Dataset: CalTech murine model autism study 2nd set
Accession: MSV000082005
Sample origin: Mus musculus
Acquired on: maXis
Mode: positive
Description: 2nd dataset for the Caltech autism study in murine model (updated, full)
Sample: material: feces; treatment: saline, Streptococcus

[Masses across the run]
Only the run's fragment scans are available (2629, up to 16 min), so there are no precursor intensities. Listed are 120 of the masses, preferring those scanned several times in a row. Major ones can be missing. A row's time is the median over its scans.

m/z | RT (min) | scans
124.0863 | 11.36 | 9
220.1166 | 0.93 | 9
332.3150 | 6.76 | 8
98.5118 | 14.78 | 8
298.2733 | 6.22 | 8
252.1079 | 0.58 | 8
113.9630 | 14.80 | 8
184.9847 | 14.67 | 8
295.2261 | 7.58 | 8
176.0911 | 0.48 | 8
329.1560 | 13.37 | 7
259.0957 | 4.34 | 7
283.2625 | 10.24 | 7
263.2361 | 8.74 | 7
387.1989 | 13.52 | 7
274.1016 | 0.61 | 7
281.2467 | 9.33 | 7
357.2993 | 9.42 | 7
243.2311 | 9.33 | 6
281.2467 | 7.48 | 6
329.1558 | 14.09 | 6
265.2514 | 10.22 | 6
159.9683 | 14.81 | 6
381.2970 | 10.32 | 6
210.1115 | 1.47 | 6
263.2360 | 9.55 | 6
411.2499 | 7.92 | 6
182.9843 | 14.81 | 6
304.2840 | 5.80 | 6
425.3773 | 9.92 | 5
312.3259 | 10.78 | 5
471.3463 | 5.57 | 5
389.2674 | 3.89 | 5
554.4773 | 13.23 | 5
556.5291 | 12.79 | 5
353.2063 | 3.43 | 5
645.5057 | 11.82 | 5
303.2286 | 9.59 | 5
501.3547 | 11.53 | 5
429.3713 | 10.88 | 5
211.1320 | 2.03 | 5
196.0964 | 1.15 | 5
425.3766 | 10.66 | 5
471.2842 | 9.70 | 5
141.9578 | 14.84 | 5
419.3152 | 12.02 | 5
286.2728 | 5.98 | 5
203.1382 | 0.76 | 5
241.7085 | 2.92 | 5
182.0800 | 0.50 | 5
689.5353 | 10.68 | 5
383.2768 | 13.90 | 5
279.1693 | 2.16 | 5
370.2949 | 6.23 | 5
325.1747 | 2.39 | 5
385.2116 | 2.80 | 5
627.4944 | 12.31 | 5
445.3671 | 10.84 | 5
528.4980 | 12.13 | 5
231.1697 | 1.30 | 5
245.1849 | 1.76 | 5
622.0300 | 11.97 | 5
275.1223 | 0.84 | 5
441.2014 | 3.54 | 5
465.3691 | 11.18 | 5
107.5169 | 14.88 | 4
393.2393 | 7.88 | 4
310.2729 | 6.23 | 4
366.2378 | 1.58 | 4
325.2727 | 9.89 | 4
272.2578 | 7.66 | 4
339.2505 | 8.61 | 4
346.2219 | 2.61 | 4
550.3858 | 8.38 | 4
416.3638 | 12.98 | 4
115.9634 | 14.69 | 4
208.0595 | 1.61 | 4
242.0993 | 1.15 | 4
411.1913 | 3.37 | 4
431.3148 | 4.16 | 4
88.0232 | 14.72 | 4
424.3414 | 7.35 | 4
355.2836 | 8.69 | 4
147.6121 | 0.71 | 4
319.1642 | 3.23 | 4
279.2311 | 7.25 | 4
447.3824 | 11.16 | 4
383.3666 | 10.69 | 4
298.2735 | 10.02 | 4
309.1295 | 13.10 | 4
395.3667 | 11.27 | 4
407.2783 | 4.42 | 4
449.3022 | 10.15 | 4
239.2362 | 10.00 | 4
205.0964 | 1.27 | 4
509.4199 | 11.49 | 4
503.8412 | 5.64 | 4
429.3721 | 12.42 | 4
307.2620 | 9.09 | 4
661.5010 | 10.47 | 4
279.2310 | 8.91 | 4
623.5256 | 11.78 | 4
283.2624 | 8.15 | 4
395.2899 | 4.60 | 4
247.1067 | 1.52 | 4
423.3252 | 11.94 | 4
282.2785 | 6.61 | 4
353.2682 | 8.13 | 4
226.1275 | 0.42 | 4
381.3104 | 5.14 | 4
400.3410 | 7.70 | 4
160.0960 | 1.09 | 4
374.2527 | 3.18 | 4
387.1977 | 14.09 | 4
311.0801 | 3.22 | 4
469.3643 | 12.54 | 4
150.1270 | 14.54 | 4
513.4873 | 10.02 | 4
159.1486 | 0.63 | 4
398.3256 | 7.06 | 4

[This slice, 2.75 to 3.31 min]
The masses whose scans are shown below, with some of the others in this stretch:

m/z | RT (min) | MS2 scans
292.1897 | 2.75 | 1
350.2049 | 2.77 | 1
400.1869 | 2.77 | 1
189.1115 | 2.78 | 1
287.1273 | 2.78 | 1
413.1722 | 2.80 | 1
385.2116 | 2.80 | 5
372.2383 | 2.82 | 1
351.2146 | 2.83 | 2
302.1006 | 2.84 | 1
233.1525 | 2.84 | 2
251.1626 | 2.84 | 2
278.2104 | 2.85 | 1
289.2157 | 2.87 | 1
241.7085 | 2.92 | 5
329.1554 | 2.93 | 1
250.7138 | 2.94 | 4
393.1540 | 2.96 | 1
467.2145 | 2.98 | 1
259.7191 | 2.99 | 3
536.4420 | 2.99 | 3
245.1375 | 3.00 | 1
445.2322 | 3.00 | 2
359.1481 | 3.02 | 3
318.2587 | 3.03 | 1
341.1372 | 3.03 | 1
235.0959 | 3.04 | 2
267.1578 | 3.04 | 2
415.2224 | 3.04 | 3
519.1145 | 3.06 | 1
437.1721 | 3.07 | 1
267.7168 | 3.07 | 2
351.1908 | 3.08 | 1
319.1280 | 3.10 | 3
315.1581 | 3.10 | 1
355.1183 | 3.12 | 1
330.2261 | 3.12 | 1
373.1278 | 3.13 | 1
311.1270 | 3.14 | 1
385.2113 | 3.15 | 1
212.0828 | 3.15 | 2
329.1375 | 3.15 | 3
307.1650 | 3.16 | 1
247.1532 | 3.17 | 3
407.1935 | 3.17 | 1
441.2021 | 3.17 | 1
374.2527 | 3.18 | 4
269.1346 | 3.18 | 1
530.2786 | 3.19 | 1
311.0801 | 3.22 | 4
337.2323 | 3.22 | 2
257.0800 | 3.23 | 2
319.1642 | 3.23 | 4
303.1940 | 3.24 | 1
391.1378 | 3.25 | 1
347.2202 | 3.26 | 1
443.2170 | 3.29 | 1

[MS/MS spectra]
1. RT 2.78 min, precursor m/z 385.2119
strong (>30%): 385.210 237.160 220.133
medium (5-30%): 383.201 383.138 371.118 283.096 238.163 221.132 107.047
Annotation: Best ion formula, uncertain: C22H29N2O4+.
Fragment ions: 220.133 C13H18NO2+; 221.132 C17H17+; 237.160 C13H21N2O2+; 283.096 C17H15O4+; 385.210 C22H29N2O4+ (precursor)

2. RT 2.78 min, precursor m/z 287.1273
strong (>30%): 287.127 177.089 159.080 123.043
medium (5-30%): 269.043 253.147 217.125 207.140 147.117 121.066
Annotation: Best ion formula, uncertain: C17H19O4+. Some main peaks are unassigned, so the spectrum may be mixed.

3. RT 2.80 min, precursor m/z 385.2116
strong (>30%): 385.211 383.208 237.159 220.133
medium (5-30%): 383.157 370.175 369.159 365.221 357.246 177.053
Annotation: Best ion formula, uncertain: C22H29N2O4+.

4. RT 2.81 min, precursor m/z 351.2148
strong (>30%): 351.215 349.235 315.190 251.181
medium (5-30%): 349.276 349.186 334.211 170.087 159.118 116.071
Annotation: Composition C20H31O5+; not identified further. A better scan would help confirm this.

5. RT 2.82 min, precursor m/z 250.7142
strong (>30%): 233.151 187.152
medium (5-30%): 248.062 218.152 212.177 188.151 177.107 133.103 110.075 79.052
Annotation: No annotation.

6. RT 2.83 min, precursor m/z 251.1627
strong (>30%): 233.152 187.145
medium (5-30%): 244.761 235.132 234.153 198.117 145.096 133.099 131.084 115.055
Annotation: Best ion formula, uncertain: C15H23O3+.
Fragment ions: 131.084 C10H11+; 233.152 C15H21O2+; 235.132 C14H19O3+

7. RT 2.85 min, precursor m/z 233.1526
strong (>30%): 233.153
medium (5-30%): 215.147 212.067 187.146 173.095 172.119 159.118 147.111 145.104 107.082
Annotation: Best ion formula, uncertain: C15H21O2+.

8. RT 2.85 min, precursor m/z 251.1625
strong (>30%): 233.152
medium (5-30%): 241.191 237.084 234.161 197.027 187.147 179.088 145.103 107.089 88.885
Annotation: Best ion formula, uncertain: C15H23O3+.
Fragment ions: 187.147 C14H19+; 233.152 C15H21O2+; 234.161 C15H22O2+•

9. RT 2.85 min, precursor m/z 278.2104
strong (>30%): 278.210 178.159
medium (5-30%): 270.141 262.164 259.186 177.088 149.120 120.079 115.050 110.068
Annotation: Likely formula C17H27NO2 ([M+H]+, ion C17H28NO2+).

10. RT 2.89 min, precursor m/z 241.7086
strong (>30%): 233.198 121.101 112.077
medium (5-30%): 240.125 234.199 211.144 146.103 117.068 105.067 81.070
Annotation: Unassigned.

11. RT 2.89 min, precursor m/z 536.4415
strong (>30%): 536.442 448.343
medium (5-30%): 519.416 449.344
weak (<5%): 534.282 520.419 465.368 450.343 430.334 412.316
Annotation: Composition C31H58N3O4+; not identified further. A better scan would help confirm this.

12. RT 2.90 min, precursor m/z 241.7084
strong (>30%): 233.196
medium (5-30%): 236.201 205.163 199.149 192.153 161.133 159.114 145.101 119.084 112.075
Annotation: Not annotated.

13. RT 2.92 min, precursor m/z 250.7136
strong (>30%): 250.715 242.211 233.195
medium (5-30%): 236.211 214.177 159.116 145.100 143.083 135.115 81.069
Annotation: Not annotated.

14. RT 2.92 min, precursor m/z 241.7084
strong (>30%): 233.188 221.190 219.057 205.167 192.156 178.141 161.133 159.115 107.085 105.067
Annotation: No annotation.

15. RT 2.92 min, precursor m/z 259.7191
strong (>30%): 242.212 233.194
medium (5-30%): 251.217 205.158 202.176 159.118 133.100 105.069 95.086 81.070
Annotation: Unknown.

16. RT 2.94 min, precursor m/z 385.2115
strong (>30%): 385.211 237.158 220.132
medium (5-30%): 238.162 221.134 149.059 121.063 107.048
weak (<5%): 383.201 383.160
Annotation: Composition C22H29N2O4+; not identified further.
Fragment ions: 107.048 C7H7O+; 149.059 C9H9O2+; 220.132 C13H18NO2+; 237.158 C13H21N2O2+; 385.211 C22H29N2O4+ (precursor)

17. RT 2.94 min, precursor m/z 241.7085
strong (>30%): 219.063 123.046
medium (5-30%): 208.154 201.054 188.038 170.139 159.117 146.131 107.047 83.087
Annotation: Unassigned.

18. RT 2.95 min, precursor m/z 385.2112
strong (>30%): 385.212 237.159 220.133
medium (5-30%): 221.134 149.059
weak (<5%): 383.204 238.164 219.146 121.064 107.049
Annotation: Composition C22H29N2O4+; not identified further.
Fragment ions: 107.049 C7H7O+; 121.064 C8H9O+; 149.059 C9H9O2+; 220.133 C13H18NO2+; 237.159 C13H21N2O2+; 385.212 C22H29N2O4+ (precursor)

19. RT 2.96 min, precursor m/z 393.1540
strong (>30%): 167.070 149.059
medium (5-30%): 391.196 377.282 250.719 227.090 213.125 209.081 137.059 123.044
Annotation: Best ion formula, uncertain: C20H25O8+.
Fragment ions: 123.044 C7H7O2+; 137.059 C8H9O2+; 149.059 C9H9O2+; 167.070 C9H11O3+; 209.081 C11H13O4+; 227.090 C11H15O5+

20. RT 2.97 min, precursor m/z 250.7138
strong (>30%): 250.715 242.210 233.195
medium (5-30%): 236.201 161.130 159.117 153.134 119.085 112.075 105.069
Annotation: Not annotated.

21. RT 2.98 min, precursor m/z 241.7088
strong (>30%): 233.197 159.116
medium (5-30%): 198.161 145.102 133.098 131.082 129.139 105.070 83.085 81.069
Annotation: No confident match or formula.

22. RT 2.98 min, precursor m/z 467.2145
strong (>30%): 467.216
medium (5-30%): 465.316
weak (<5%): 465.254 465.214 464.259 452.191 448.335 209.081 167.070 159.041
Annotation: Composition C24H32N2NaO6+; not identified further. Another ion of the same compound would help confirm this.

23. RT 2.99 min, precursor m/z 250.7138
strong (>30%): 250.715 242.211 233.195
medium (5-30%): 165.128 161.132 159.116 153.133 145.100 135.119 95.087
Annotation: Not annotated.

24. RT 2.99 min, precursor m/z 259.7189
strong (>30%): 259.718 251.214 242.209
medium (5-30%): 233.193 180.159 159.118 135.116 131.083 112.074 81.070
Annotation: Unknown.

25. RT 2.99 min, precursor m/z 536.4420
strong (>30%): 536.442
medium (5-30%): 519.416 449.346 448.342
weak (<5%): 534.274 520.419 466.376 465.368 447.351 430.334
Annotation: Likely formula C31H57N3O4 ([M+H]+, ion C31H58N3O4+).
Candidates for C31H57N3O4 [M+H]+, with the chance of each: CC(CCC(=O)NCCCNCCCCN)C1CCC2C3C(O)C(O)C4CC(O)CCC4(C)C3CCC12C (in silico), p=0.13; Spermidine-CA, CC(CCC(=O)NCCCNCCCCN)C1CCC2C3C(O)CC4CC(O)CCC4(C)C3CC(O)C12C (in silico), p=0.03; not listed, p=0.84
Fragment ions: 448.342 C27H46NO4+; 465.368 C27H49N2O4+; 466.376 C30H48N3O+; 519.416 C31H55N2O4+; 536.442 C31H58N3O4+ (precursor)

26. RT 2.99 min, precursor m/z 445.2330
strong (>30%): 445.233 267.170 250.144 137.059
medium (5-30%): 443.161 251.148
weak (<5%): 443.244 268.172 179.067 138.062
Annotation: Tentatively JBIR-94, COc1cc(CCC(=O)NCCCCNC(=O)CCc2ccc(O)c(OC)c2)ccc1O (C24H32N2O6, [M+H]+).
Candidates for C24H32N2O6 [M+H]+, with the chance of each: JBIR-94, COc1cc(CCC(=O)NCCCCNC(=O)CCc2ccc(O)c(OC)c2)ccc1O, p=0.52; not listed, p=0.48
Fragment ions: 137.059 C8H9O2+; 250.144 C14H20NO3+; 267.170 C14H23N2O3+; 445.233 C24H33N2O6+ (precursor)

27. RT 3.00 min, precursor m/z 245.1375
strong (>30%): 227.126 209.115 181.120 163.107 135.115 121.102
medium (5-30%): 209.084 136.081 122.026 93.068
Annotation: Best ion formula, uncertain: C12H21O5+. Some main peaks are unassigned, so the spectrum may be mixed.

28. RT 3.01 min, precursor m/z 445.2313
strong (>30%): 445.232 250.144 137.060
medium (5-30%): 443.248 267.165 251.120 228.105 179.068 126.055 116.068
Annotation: Best ion formula, uncertain: C24H33N2O6+.

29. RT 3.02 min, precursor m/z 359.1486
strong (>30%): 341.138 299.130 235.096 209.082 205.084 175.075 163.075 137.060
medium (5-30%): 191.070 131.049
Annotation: Composition C20H23O6+; not identified further.
Fragment ions: 131.049 C9H7O+; 137.060 C8H9O2+; 163.075 C10H11O2+; 175.075 C11H11O2+; 191.070 C11H11O3+; 205.084 C12H13O3+; 235.096 C13H15O4+; 341.138 C20H21O5+

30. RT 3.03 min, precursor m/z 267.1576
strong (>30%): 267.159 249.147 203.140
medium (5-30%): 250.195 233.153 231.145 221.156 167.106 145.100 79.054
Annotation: Composition C15H23O4+; not identified further.

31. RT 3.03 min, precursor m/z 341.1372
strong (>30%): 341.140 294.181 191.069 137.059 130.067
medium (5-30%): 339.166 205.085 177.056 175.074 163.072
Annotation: Unknown.

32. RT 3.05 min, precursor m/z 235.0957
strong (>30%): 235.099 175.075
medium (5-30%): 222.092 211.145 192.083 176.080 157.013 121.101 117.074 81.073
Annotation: Composition C13H15O4+; not identified further.

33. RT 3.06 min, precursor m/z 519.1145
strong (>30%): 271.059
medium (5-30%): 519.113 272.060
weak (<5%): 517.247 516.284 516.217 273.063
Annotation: Best ion formula, uncertain: C24H23O13+.
Candidates, with the chance of each: Malonylgenistin, O=C(O)CC(=O)OCC1OC(Oc2cc(O)c3c(=O)c(-c4ccc(O)cc4)coc3c2)C(O)C(O)C1O as [M+H]+, p=0.10; O=C(O)CC(=O)OCC1OC(Oc2ccc3occ(-c4ccc(O)cc4)c(=O)c3c2O)C(O)C(O)C1O as [M+H]+, p=0.08; Pelargonidin 3-O-(6-O-malonyl-glucoside), O=C(O)CC(=O)OCC1OC(Oc2cc3c(O)cc(O)cc3[o+]c2-c2ccc(O)cc2)C(O)C(O)C1O as [M]+, p=0.04; not listed, p=0.78
Fragment ions: 271.059 C15H11O5+; 519.113 C24H23O13+ (precursor)

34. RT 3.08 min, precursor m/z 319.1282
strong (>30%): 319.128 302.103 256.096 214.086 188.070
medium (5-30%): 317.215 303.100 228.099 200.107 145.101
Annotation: Composition C16H19N2O5+; not identified further.
Fragment ions: 145.101 C11H13+; 188.070 C11H10NO2+; 200.107 C13H14NO+; 214.086 C13H12NO2+; 228.099 C11H16O5+•; 256.096 C15H14NO3+; 319.128 C16H19N2O5+ (precursor)

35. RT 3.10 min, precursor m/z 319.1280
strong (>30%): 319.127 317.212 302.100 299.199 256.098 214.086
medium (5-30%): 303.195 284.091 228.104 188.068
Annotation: Best ion formula, uncertain: C16H19N2O5+.

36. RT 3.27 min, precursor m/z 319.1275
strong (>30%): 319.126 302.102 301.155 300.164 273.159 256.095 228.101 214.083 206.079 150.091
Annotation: Composition C16H19N2O5+; not identified further. A better scan would help confirm this.

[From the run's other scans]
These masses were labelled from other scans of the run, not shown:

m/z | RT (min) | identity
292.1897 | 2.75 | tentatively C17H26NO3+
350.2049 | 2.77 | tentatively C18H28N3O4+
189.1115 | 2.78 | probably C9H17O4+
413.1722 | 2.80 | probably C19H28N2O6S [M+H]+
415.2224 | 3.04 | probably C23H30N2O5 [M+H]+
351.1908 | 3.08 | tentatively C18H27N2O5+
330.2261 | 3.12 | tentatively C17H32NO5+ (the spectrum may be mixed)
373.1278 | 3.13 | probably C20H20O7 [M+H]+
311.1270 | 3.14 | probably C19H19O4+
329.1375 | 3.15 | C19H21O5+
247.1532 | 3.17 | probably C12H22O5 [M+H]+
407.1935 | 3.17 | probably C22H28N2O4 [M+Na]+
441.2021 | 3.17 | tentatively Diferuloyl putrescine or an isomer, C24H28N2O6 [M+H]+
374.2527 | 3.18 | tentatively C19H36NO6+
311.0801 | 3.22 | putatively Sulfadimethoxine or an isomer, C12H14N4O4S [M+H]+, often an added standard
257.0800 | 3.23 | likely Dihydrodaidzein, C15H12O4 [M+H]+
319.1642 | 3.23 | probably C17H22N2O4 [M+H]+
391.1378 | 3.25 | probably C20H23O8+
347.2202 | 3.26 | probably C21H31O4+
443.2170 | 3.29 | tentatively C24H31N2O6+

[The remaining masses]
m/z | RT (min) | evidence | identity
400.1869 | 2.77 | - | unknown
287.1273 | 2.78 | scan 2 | tentatively C17H19O4+ (the spectrum may be mixed)
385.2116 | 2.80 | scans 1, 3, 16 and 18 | tentatively C22H29N2O4+
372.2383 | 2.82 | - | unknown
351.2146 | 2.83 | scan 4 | probably C20H31O5+
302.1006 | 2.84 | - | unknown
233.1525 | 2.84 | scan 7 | tentatively C15H21O2+
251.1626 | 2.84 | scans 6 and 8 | tentatively C15H23O3+
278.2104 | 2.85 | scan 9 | probably C17H27NO2 [M+H]+
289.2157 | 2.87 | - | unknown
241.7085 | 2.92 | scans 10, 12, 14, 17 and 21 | unknown
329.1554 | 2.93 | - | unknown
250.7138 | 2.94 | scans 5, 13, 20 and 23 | unknown
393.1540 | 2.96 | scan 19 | tentatively C20H25O8+
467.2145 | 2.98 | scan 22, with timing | probably [M+Na]+ of the molecule that gives 445.2322 (tentatively JBIR-94)
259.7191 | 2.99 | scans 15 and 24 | unknown
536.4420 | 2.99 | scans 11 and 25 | probably C31H57N3O4 [M+H]+
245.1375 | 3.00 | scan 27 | tentatively C12H21O5+ (the spectrum may be mixed)
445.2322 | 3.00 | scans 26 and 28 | tentatively JBIR-94, C24H32N2O6 [M+H]+
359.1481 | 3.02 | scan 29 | C20H23O6+
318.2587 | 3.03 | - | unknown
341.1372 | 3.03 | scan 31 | unknown
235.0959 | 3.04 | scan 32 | probably C13H15O4+
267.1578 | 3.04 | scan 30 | probably C15H23O4+
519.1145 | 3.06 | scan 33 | tentatively C24H23O13+
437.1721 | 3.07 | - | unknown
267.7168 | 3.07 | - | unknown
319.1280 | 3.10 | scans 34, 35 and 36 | C16H19N2O5+
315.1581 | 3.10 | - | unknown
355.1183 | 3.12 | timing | probably [M+H-H2O]+ of the molecule that gives 373.1278 (C20H20O7)
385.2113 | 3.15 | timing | probably [M+H]+ of the molecule that gives 407.1935 (C22H28N2O4)
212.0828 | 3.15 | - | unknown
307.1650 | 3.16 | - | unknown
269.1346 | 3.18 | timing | probably [M+Na]+ of the molecule that gives 247.1532 (C12H22O5)
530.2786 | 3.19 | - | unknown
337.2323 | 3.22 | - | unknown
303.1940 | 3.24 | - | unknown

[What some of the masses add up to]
- At 3.00 min, 2 masses probably come from one molecule, tentatively JBIR-94 (C24H32N2O6): 445.2322 [M+H]+ and 467.2145 [M+Na]+.
- At 3.13 min, 2 masses probably come from one molecule, C20H20O7: 373.1278 [M+H]+ and 355.1183 [M+H-H2O]+.
- At 3.17 min, 2 masses probably come from one molecule, C12H22O5: 247.1532 [M+H]+ and 269.1346 [M+Na]+.
- At 3.17 min, 2 masses probably come from one molecule, C22H28N2O4: 407.1935 [M+Na]+ and 385.2113 [M+H]+.